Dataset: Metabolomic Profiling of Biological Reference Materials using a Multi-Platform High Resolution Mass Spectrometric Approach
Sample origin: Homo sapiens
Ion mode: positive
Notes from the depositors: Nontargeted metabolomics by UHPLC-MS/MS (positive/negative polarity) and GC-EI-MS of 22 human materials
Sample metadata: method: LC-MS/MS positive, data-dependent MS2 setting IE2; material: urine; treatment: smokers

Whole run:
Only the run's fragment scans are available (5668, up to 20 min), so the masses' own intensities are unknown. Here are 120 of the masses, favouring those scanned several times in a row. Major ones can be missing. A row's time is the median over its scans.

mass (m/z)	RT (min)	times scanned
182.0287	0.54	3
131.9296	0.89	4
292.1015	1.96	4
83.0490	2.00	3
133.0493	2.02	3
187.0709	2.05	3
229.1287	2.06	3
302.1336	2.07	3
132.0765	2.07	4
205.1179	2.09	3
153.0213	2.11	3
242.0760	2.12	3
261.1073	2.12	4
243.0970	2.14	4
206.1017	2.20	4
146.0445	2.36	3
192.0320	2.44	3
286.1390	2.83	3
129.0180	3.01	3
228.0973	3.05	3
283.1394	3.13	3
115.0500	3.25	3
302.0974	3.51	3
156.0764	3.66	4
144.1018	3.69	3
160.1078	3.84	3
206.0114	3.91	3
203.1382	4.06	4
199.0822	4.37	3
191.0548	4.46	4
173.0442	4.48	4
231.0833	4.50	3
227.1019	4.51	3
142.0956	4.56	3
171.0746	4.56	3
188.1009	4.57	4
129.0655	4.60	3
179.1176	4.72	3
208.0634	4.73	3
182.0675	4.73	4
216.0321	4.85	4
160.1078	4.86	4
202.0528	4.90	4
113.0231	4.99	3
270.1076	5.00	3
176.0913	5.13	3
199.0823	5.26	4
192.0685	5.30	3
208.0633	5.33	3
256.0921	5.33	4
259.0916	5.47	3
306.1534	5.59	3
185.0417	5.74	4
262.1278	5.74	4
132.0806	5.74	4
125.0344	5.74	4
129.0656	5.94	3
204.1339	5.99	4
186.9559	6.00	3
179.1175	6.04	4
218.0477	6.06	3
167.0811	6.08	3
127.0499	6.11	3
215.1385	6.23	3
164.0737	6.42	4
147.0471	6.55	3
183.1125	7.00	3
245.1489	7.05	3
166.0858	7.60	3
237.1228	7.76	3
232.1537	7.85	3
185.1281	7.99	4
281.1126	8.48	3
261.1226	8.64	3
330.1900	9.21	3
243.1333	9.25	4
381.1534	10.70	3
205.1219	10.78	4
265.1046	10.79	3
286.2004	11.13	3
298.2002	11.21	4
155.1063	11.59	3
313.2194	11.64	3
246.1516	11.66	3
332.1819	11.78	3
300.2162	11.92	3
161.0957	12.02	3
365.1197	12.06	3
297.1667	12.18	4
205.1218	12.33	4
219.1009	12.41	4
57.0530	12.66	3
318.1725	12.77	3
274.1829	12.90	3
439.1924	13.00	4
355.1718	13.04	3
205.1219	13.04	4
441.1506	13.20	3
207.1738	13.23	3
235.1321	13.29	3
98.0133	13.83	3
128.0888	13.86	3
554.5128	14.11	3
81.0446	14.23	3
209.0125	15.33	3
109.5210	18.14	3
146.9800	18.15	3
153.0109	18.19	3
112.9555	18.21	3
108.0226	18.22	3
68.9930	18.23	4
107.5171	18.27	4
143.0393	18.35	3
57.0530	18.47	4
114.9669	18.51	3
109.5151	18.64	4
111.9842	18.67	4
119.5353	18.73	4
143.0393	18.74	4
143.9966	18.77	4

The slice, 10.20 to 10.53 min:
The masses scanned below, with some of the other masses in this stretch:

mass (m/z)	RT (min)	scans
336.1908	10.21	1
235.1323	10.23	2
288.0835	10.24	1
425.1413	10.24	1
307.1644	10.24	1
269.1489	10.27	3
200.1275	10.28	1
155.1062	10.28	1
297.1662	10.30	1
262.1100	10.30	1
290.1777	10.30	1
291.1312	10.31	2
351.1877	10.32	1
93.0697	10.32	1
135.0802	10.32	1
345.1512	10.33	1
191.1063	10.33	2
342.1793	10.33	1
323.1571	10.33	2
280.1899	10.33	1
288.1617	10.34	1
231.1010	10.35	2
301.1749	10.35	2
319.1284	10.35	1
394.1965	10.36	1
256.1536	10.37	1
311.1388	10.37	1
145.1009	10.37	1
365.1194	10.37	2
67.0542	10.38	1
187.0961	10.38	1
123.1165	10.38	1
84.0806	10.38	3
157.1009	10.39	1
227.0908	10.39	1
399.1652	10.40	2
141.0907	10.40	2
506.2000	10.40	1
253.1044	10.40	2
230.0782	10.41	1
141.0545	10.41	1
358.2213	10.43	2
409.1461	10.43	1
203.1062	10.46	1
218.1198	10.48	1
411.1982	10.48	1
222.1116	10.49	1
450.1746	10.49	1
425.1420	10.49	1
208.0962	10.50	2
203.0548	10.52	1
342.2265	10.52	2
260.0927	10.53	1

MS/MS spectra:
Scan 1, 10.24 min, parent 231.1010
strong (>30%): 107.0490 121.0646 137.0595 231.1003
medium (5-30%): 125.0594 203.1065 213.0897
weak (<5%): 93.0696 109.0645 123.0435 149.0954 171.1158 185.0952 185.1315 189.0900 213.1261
Level 3: C14H14O3 | [M+H]+ | Dihydroresveratrol or isomer | C(Cc1cc(O)cc(O)c1)c1ccc(O)cc1.
Peak formulas, by exact mass:
- 107.0490 C7H7O+ (loss of C7H8O2)
- 121.0646 C8H9O+ (loss of C6H6O2)
- 125.0594 C7H9O2+ (loss of C7H6O)
- 137.0595 C8H9O2+ (loss of C6H6O)
- 231.1003 C14H15O3+ precursor

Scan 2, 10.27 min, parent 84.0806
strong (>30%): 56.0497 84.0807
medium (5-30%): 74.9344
The ion is C5H10N+. This scan alone may not settle the call.
Chance of each structure for C5H9N [M+H]+:
- Pentanenitrile, CCCCC#N, p=0.11
- 2-Methylbutyronitrile, CCC(C)C#N, p=0.04
- other, p=0.85
Peak formulas, by exact mass:
- 56.0497 C3H6N+ (loss of C2H4)
- 84.0807 C5H10N+ precursor

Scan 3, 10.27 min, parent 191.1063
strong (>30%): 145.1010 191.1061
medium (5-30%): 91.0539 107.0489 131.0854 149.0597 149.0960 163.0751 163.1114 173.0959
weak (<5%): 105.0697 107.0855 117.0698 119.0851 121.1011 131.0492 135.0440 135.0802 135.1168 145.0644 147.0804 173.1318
The ion is C12H15O2+. May be an in-source fragment.
Peak formulas, by exact mass:
- 91.0539 C7H7+ (loss of C5H8O2)
- 105.0697 C8H9+ (loss of C4H6O2)
- 107.0489 C7H7O+ (loss of C5H8O)
- 107.0855 C8H11+ (loss of C4H4O2)
- 117.0698 C9H9+ (loss of C3H6O2)
- 119.0851 C9H11+ (loss of C3H4O2)
- 121.1011 C9H13+ (loss of C3H2O2)
- 131.0492 C9H7O+ (loss of C3H8O)
- 131.0854 C10H11+ (loss of C2H4O2)
- 135.0440 C8H7O2+ (loss of C4H8)
- 135.0802 C9H11O+ (loss of C3H4O)
- 135.1168 C10H15+ (loss of C2O2)
- 145.0644 C10H9O+ (loss of C2H6O)
- 145.1010 C11H13+ (loss of CH2O2)
- 147.0804 C10H11O+ (loss of C2H4O)
- 149.0597 C9H9O2+ (loss of C3H6)
- 149.0960 C10H13O+ (loss of C2H2O)
- 163.0751 C10H11O2+ (loss of C2H4)
- 163.1114 C11H15O+ (loss of CO)
- 173.0959 C12H13O+ (loss of H2O)
- 191.1061 C12H15O2+ precursor

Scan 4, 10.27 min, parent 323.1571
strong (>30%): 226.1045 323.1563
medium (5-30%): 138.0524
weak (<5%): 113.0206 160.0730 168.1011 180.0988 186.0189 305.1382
Likely formula C14H24N2O5 ([M+Na]+, ion C14H24N2NaO5+).
Peak formulas, by exact mass:
- 113.0206 C3H6NaO3+
- 138.0524 C5H9NNaO2+ (loss of C9H15NO3)
- 226.1045 C9H17NNaO4+ (loss of C5H7NO)
- 323.1563 C14H24N2NaO5+ precursor

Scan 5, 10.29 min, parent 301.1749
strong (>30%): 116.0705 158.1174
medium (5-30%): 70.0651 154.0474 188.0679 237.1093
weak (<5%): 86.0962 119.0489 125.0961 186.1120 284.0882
Appears at about the same time as scan 4, and the two masses fit one molecule, C14H24N2O5, as [M+Na]+ there and [M+H]+ here. So this ion is probably C14H25N2O5+.
Peak formulas, by exact mass:
- 70.0651 C4H8N+
- 86.0962 C5H12N+
- 116.0705 C5H10NO2+ (loss of C9H15NO3)
- 119.0489 C8H7O+
- 158.1174 C8H16NO2+ (loss of C6H9NO3)
- 186.1120 C9H16NO3+ (loss of C5H9NO2)

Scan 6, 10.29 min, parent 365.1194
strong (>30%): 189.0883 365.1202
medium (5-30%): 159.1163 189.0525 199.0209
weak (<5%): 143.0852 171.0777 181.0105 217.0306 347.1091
Likely formula C16H22O8 ([M+Na]+, ion C16H22NaO8+).
Peak formulas, by exact mass:
- 159.1163 C12H15+
- 189.0525 C9H10NaO3+ (loss of C7H12O5)
- 189.0883 C10H14NaO2+ (loss of C6H8O6)
- 199.0209 C6H8NaO6+ (loss of C10H14O2)
- 217.0306 C6H10NaO7+ (loss of C10H12O)
- 347.1091 C16H20NaO7+ (loss of H2O)
- 365.1202 C16H22NaO8+ precursor

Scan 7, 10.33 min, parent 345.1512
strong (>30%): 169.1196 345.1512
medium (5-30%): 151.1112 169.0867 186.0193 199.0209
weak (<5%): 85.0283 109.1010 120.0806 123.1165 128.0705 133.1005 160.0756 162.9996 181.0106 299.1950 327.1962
Likely formula C14H26O8 ([M+Na]+, ion C14H26NaO8+).
Chance of each structure for C14H26O8 [M+Na]+:
- CC(C)CC(C)(CO)COC1OC(C(=O)O)C(O)C(O)C1O, p=0.14
- other, p=0.86
Peak formulas, by exact mass:
- 109.1010 C8H13+
- 123.1165 C9H15+
- 151.1112 C10H15O+
- 169.0867 C9H13O3+
- 169.1196 C8H18NaO2+ (loss of C6H8O6)
- 199.0209 C6H8NaO6+ (loss of C8H18O2)
- 345.1512 C14H26NaO8+ precursor

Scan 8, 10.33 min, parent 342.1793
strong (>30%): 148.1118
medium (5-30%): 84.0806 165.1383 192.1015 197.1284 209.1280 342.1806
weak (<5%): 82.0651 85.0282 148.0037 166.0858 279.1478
By mass alone: 165.1383 C10H17N2+, 148.1118 C10H14N+, 84.0806 C5H10N+. Ranked ion formulas (unconfirmed): C19H24N3O3+ 0.12. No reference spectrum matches.

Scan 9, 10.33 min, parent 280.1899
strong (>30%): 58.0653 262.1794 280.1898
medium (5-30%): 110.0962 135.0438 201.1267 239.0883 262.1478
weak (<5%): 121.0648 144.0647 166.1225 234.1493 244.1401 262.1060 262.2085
[M+H]+ of C16H25NO3, probably Tramadol N-Oxide, COc1cccc(C2(O)CCCCC2C[N+](C)(C)[O-])c1.
Chance of each structure for C16H25NO3 [M+H]+:
- Tramadol N-Oxide, COc1cccc(C2(O)CCCCC2C[N+](C)(C)[O-])c1, p=0.78
- C[N+](C)([O-])CC(c1ccc(O)cc1)C1(O)CCCCC1, p=0.04
- other, p=0.18
Peak formulas, by exact mass:
- 58.0653 C3H8N+ dimethyliminium
- 110.0962 C7H12N+ (loss of C9H14O3)
- 135.0438 C8H7O2+ (loss of C8H19NO)
- 201.1267 C14H17O+
- 262.1794 C16H24NO2+ (loss of H2O)
- 280.1898 C16H26NO3+ precursor

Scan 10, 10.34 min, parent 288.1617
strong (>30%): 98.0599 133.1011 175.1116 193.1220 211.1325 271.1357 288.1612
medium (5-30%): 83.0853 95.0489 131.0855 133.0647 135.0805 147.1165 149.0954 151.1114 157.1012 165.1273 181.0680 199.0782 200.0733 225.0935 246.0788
Precursor ion composition C14H26NO3S+; no structure assigned.
Peak formulas, by exact mass:
- 83.0853 C6H11+
- 95.0489 C6H7O+ (loss of C8H19NO2S)
- 98.0599 C5H8NO+ (loss of C9H18O2S)
- 131.0855 C10H11+
- 133.0647 C9H9O+
- 133.1011 C10H13+
- 135.0805 C9H11O+
- 147.1165 C11H15+
- 149.0954 C10H13O+
- 151.1114 C10H15O+ (loss of C4H11NO2S)
- 157.1012 C12H13+
- 165.1273 C11H17O+ (loss of C3H9NO2S)
- 175.1116 C12H15O+
- 193.1220 C12H17O2+
- 199.0782 C10H15O2S+ (loss of C4H11NO)
- 200.0733 C9H14NO2S+ (loss of C5H12O)
- 211.1325 C12H19O3+ (loss of C2H7NS)
- 225.0935 C12H17O2S+
- 271.1357 C14H23O3S+ (loss of NH3)
- 288.1612 C14H26NO3S+ precursor

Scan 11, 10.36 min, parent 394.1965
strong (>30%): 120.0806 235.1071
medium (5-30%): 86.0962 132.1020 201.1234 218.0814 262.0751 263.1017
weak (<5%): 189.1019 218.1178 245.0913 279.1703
Likely formula C19H27N3O6 ([M+H]+, ion C19H28N3O6+).
Chance of each structure for C19H27N3O6 [M+H]+:
- Asp-Phe-Leu, CC(C)CC(NC(=O)C(Cc1ccccc1)NC(=O)C(N)CC(=O)O)C(=O)O, p=0.11
- Asp-Phe-Ile, CCC(C)C(NC(=O)C(Cc1ccccc1)NC(=O)C(N)CC(=O)O)C(=O)O, p=0.08
- other, p=0.81
Peak formulas, by exact mass:
- 86.0962 C5H12N+
- 120.0806 C8H10N+
- 132.1020 C6H14NO2+
- 201.1234 C9H17N2O3+ (loss of C10H11NO3)
- 218.0814 C12H12NO3+ (loss of C7H16N2O3)
- 235.1071 C12H15N2O3+ (loss of C7H13NO3)
- 263.1017 C13H15N2O4+ (loss of C6H13NO2)

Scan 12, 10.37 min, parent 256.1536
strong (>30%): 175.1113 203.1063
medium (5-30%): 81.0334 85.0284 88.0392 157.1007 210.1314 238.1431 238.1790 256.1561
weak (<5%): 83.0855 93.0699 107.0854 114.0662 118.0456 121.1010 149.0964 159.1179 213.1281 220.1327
Likely formula C13H18O4 ([M+NH4]+, ion C13H22NO4+).
Peak formulas, by exact mass:
- 81.0334 C5H5O+ (loss of C8H17NO3)
- 85.0284 C4H5O2+ (loss of C9H17NO2)
- 107.0854 C8H11+ (loss of C5H11NO4)
- 121.1010 C9H13+ (loss of C4H9NO4)
- 157.1007 C12H13+
- 175.1113 C12H15O+
- 203.1063 C13H15O2+ (loss of 2 H2O + NH3)
- 238.1431 C13H20NO3+ (loss of H2O)
- 256.1561 C13H22NO4+ precursor

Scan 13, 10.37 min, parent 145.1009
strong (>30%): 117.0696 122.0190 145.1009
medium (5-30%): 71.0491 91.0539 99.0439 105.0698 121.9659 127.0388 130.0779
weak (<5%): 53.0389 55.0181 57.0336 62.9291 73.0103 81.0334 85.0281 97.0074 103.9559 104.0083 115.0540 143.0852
The ion is C11H13+.

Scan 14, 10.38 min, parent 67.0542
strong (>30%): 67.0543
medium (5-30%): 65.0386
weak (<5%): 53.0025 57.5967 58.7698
Best ion formula, uncertain: C5H7+. May be an in-source fragment.

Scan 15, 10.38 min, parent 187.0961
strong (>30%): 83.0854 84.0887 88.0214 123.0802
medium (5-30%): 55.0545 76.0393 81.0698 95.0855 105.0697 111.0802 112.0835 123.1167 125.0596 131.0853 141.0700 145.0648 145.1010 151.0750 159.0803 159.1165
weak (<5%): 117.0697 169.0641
Likely formula C9H14O4 ([M+H]+, ion C9H15O4+).

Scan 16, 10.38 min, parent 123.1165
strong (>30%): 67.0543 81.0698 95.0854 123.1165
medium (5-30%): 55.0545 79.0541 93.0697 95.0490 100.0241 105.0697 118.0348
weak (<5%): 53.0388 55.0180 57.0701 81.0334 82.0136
The ion is C9H15+.
Peak formulas, by exact mass:
- 55.0545 C4H7+ (loss of C5H8)
- 67.0543 C5H7+ (loss of C4H8)
- 79.0541 C6H7+ (loss of C3H8)
- 81.0698 C6H9+ (loss of C3H6)
- 93.0697 C7H9+ (loss of C2H6)
- 95.0854 C7H11+ (loss of C2H4)
- 123.1165 C9H15+ precursor

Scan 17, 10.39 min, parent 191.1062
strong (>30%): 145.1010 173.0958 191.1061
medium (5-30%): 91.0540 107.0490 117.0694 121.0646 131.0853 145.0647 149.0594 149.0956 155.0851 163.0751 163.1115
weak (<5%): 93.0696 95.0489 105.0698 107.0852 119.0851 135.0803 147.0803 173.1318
The ion is C12H15O2+.
Peak formulas, by exact mass:
- 91.0540 C7H7+ (loss of C5H8O2)
- 93.0696 C7H9+ (loss of C5H6O2)
- 95.0489 C6H7O+ (loss of C6H8O)
- 105.0698 C8H9+ (loss of C4H6O2)
- 107.0490 C7H7O+ (loss of C5H8O)
- 107.0852 C8H11+ (loss of C4H4O2)
- 117.0694 C9H9+ (loss of C3H6O2)
- 119.0851 C9H11+ (loss of C3H4O2)
- 121.0646 C8H9O+ (loss of C4H6O)
- 131.0853 C10H11+ (loss of C2H4O2)
- 135.0803 C9H11O+ (loss of C3H4O)
- 145.0647 C10H9O+ (loss of C2H6O)
- 145.1010 C11H13+ (loss of CH2O2)
- 147.0803 C10H11O+ (loss of C2H4O)
- 149.0594 C9H9O2+ (loss of C3H6)
- 149.0956 C10H13O+ (loss of C2H2O)
- 155.0851 C12H11+ (loss of 2 H2O)
- 163.0751 C10H11O2+ (loss of C2H4)
- 163.1115 C11H15O+ (loss of CO)
- 173.0958 C12H13O+ (loss of H2O)
- 191.1061 C12H15O2+ precursor

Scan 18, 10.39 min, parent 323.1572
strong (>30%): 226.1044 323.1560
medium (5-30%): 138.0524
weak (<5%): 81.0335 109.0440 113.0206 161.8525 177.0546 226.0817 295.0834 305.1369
Likely formula C14H24N2O5 ([M+Na]+, ion C14H24N2NaO5+). Class: Carboxylic acids and derivatives.
Peak formulas, by exact mass:
- 138.0524 C5H9NNaO2+ (loss of C9H15NO3)
- 177.0546 C10H9O3+
- 226.1044 C9H17NNaO4+ (loss of C5H7NO)
- 323.1560 C14H24N2NaO5+ precursor

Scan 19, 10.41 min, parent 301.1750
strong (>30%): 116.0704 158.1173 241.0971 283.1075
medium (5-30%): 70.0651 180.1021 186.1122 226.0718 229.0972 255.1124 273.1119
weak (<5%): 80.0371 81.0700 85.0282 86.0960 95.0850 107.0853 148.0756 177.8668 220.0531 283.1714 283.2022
Appears at about the same time as scan 4, and the two masses fit one molecule, C14H24N2O5, as [M+Na]+ there and [M+H]+ here. That would make the ion C14H25N2O5+.
Peak formulas, by exact mass:
- 70.0651 C4H8N+
- 116.0704 C5H10NO2+ (loss of C9H15NO3)
- 148.0756 C9H10NO+
- 158.1173 C8H16NO2+ (loss of C6H9NO3)
- 180.1021 C10H14NO2+ (loss of C4H11NO3)
- 186.1122 C9H16NO3+ (loss of C5H9NO2)

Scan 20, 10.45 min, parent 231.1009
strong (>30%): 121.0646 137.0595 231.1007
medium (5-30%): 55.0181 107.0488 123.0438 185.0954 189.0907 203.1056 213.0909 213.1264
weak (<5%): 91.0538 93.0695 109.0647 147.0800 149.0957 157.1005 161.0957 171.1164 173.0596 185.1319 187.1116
The ion is C14H15O3+. Class: Stilbenes.
Peak formulas, by exact mass:
- 55.0181 C3H3O+ (loss of C11H12O2)
- 93.0695 C7H9+ (loss of C7H6O3)
- 107.0488 C7H7O+ (loss of C7H8O2)
- 121.0646 C8H9O+ (loss of C6H6O2)
- 123.0438 C7H7O2+ (loss of C7H8O)
- 137.0595 C8H9O2+ (loss of C6H6O)
- 185.0954 C13H13O+ (loss of CH2O2)
- 189.0907 C12H13O2+ (loss of C2H2O)
- 203.1056 C13H15O2+ (loss of CO)
- 213.0909 C14H13O2+ (loss of H2O)
- 231.1007 C14H15O3+ precursor

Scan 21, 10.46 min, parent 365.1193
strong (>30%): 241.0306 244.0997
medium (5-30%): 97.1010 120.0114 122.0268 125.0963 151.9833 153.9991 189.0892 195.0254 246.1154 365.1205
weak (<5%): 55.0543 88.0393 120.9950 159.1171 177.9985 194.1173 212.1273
The ion is C16H22NaO8+. This scan alone may not settle the call. Much of the strong signal is not assigned to this ion.

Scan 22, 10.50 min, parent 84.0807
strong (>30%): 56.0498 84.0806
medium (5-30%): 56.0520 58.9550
Likely formula C5H9N ([M+H]+, ion C5H10N+).
Chance of each structure for C5H9N [M+H]+:
- Pentanenitrile, CCCCC#N, p=0.34
- 2-Methylbutyronitrile, CCC(C)C#N, p=0.06
- 1-methyl-1-azaspiro[2.2]pentane, CN1CC12CC2, p=0.03
- other, p=0.57
Peak formulas, by exact mass:
- 56.0498 C3H6N+ (loss of C2H4)
- 84.0806 C5H10N+ precursor

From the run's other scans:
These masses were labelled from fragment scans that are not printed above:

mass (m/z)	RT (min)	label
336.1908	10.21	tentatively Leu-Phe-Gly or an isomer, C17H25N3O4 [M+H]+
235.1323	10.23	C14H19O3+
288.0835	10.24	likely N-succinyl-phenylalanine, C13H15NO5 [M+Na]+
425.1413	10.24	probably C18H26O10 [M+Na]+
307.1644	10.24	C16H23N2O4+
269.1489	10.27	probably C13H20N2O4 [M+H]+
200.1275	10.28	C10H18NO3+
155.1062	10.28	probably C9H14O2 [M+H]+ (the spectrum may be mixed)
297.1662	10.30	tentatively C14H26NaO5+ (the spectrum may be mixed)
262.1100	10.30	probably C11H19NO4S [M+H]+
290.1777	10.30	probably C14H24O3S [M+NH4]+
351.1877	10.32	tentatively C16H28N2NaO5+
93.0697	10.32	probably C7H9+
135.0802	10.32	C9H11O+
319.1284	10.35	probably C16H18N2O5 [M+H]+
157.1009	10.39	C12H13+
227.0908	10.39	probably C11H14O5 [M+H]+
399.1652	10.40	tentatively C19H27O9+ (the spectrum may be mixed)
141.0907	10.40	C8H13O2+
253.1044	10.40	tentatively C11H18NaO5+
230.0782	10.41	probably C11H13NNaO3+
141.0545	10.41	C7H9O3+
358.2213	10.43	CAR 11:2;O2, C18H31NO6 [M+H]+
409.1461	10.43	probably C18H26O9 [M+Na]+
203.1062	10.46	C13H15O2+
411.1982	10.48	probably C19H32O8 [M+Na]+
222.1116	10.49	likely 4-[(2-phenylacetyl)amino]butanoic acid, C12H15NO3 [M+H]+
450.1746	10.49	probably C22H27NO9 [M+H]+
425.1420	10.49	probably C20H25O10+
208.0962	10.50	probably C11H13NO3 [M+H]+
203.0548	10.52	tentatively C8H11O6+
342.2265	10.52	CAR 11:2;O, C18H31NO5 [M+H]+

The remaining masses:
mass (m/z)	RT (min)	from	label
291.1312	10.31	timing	probably [M+Na]+ of the molecule that gives 269.1489 (C13H20N2O4)
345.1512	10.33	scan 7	probably C14H26O8 [M+Na]+
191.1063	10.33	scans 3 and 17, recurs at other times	C12H15O2+ (perhaps background, or a peak's tail)
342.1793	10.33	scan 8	no label
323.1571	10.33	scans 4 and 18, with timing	probably [M+Na]+ of the molecule that gives 301.1749 (C14H24N2O5)
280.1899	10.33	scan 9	likely Tramadol N-Oxide, C16H25NO3 [M+H]+
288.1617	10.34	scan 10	C14H26NO3S+
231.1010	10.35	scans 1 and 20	tentatively Dihydroresveratrol or an isomer, C14H14O3 [M+H]+
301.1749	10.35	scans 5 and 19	probably C14H24N2O5 [M+H]+
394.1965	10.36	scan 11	probably C19H27N3O6 [M+H]+
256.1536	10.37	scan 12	probably C13H18O4 [M+NH4]+
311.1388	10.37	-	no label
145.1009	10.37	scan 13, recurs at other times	probably C11H13+ (perhaps background, or a peak's tail)
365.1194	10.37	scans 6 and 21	probably C16H22O8 [M+Na]+
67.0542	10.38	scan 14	tentatively C5H7+
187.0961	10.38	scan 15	probably C9H14O4 [M+H]+
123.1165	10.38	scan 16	C9H15+
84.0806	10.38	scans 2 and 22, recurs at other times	probably C5H9N [M+H]+ (perhaps background, or a peak's tail)
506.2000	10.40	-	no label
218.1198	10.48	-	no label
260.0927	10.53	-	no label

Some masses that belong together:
- At 10.27 min, 2 masses probably come from one molecule, C13H20N2O4: 269.1489 [M+H]+ and 291.1312 [M+Na]+.
- At 10.35 min, 2 masses probably come from one molecule, C14H24N2O5: 301.1749 [M+H]+ and 323.1571 [M+Na]+.